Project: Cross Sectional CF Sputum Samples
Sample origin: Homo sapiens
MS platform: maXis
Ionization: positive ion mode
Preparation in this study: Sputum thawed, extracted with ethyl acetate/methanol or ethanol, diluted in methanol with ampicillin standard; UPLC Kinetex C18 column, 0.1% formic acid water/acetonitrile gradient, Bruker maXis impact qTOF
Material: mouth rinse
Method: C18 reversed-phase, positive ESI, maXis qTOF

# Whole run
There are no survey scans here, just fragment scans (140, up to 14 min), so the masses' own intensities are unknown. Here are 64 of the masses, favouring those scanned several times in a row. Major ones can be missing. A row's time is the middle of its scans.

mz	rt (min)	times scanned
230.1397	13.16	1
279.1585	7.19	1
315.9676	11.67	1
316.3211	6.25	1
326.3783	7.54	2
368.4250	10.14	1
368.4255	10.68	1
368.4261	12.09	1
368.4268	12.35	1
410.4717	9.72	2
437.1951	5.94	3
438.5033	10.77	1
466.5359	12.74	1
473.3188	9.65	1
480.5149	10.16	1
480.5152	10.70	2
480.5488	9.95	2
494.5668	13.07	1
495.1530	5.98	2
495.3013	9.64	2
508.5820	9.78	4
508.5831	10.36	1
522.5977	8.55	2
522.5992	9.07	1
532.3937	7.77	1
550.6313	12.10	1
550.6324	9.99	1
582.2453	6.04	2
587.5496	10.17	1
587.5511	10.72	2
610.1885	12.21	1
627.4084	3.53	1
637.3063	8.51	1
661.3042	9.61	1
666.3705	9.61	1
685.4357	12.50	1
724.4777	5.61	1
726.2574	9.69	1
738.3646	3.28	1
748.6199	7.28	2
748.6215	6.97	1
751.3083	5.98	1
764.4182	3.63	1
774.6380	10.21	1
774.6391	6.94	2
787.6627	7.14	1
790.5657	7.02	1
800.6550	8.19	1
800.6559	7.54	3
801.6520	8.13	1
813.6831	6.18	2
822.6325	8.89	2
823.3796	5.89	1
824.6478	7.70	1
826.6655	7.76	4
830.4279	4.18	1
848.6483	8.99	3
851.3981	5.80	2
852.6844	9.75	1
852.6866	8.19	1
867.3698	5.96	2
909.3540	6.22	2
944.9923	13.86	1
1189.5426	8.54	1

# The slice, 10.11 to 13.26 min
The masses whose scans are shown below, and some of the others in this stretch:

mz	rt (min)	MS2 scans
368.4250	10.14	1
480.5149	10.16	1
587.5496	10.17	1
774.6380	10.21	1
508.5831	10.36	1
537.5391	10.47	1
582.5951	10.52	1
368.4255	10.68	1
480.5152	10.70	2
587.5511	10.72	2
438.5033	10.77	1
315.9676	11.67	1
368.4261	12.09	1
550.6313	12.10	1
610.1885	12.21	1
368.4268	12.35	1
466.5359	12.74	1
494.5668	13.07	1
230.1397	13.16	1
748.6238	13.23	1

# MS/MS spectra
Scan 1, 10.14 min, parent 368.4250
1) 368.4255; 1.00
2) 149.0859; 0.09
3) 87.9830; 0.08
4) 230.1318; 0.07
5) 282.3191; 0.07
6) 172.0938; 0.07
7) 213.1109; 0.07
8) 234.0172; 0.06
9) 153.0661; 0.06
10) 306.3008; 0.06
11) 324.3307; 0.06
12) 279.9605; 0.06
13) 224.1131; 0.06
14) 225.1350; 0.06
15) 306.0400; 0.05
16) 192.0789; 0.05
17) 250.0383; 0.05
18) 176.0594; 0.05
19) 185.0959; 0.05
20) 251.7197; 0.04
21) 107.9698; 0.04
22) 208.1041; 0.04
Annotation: Tentative composition C25H54N+. This scan alone may not settle the call.

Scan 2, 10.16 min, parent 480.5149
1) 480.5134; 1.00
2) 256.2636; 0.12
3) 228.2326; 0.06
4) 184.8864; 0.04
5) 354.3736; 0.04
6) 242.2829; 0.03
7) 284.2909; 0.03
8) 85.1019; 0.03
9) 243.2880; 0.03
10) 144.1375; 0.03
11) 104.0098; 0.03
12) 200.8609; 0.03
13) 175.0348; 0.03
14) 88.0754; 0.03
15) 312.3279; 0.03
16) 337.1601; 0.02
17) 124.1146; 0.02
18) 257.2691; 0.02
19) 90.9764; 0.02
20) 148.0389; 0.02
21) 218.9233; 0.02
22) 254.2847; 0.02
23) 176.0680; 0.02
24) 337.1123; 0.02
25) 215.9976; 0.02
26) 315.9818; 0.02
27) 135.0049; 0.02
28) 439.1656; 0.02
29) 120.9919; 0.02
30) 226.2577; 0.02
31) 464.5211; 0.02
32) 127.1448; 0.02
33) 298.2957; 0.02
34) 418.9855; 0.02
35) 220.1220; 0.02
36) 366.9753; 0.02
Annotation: Tentative composition C32H66NO+. This scan alone may not settle the call.

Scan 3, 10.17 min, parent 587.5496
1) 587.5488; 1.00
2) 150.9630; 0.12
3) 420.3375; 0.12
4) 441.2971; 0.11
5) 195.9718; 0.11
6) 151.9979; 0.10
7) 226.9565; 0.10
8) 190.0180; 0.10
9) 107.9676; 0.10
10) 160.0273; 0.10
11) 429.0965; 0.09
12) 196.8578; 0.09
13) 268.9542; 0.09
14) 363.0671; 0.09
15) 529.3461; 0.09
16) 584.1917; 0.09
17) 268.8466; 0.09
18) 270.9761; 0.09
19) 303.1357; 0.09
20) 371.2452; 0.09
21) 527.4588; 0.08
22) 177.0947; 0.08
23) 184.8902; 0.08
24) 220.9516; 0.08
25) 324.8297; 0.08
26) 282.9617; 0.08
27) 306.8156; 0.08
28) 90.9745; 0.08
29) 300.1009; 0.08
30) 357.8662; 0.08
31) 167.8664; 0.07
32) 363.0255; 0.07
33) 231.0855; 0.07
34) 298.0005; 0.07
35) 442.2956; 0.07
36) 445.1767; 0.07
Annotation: Tentative composition C36H72N2NaO2+. This ion alone may not settle the call.

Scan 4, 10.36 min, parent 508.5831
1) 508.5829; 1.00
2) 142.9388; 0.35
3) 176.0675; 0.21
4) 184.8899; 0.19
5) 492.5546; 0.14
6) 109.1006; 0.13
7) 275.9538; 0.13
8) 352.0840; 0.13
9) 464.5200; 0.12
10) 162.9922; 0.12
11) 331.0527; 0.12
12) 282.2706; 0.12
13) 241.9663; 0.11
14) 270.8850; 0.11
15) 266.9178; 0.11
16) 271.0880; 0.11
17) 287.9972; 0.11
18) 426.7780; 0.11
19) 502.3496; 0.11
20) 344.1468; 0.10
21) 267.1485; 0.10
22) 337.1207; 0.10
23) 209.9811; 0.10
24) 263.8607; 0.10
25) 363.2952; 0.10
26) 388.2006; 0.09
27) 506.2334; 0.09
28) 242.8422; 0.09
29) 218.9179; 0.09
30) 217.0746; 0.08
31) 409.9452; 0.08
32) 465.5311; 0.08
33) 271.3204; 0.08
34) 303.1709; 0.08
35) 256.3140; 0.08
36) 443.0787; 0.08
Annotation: Tentative composition C35H74N+. This scan alone may not settle the call. Much of the strong signal is not assigned to this ion.

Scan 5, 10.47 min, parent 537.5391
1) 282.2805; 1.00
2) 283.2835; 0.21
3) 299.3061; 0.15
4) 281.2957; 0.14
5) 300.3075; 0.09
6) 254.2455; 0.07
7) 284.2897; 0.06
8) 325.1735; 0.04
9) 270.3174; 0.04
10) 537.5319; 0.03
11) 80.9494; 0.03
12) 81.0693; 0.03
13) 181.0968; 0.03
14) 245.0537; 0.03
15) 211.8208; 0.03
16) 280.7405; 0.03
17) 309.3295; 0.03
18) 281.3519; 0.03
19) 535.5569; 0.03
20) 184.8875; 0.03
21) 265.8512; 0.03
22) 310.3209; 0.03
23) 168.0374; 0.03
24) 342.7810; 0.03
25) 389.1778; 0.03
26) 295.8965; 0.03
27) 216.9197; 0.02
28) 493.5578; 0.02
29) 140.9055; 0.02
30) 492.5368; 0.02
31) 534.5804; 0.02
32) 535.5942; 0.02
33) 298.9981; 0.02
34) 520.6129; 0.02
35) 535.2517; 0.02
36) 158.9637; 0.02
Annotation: Tentative composition C34H69N2O2+. This scan alone may not settle the call.
Possible structures for C34H68N2O2 [M+H]+ (probability): 0.24 N-[2-(hexadecanoylamino)ethyl]hexadecanamide, CCCCCCCCCCCCCCCC(=O)NCCNC(=O)CCCCCCCCCCCCCCC | 0.76 not listed

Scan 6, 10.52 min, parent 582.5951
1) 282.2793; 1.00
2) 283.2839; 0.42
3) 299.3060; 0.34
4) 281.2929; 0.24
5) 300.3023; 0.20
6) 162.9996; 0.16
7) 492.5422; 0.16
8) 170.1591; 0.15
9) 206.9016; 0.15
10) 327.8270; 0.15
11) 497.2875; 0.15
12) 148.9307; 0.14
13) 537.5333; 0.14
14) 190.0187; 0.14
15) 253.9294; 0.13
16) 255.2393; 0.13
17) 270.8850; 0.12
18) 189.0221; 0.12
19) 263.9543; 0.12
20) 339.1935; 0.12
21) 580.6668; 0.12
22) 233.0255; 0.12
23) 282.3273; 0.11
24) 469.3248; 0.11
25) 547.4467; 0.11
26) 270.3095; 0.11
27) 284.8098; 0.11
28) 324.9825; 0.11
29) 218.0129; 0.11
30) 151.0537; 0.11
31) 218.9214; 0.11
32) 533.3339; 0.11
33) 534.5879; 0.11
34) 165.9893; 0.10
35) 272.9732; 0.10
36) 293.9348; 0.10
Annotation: Tentative composition C36H76N3O2+. This ion alone may not settle the call. Much of the strong signal is not assigned to this ion.

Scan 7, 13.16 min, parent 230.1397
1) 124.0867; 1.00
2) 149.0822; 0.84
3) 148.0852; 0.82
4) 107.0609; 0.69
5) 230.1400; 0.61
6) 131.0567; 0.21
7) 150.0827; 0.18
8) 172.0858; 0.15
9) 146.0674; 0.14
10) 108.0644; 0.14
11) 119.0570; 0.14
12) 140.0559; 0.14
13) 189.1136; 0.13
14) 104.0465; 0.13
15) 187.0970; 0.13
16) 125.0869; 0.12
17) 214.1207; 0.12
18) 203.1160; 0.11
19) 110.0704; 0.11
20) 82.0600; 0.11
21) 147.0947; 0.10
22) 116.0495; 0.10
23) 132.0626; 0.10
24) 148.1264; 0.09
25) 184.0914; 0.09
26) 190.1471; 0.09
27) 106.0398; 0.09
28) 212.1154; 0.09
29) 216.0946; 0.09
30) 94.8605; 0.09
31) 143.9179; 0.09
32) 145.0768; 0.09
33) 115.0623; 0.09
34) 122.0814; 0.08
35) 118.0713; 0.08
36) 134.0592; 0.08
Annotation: Tentative composition C12H16N5+. The call may need more than this one scan.

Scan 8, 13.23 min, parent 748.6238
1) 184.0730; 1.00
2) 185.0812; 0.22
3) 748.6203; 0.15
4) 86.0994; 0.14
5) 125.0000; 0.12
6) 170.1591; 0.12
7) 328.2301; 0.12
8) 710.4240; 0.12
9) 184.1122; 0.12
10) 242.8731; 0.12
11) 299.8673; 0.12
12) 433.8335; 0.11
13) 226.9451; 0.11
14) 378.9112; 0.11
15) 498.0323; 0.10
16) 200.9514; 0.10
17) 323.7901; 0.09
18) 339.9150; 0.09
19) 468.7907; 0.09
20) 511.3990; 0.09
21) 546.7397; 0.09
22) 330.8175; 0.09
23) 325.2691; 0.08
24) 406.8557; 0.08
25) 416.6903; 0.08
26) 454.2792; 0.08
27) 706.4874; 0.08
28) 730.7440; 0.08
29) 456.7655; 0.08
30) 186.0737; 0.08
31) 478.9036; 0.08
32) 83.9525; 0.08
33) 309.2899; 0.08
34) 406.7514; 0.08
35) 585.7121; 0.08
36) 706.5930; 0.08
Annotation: Lipid: PC O-34:0 (C42H86NO7P, [M+H]+). Only the total of carbons and double bonds is known.

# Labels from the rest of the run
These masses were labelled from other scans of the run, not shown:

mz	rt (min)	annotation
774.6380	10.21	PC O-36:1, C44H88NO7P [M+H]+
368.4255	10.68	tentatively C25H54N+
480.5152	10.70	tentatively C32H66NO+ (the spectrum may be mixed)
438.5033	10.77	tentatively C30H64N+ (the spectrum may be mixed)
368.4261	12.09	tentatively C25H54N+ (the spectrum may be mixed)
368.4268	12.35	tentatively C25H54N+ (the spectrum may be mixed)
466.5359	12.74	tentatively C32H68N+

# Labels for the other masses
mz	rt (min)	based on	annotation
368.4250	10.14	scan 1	tentatively C25H54N+
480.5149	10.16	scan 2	tentatively C32H66NO+
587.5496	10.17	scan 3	tentatively C36H72N2NaO2+
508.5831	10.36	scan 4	tentatively C35H74N+ (the spectrum may be mixed)
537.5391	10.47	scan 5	tentatively C34H69N2O2+
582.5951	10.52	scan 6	tentatively C36H76N3O2+ (the spectrum may be mixed)
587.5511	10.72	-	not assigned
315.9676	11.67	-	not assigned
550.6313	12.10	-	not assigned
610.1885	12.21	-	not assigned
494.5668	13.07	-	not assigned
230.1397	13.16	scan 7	tentatively C12H16N5+
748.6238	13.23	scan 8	PC O-34:0, C42H86NO7P [M+H]+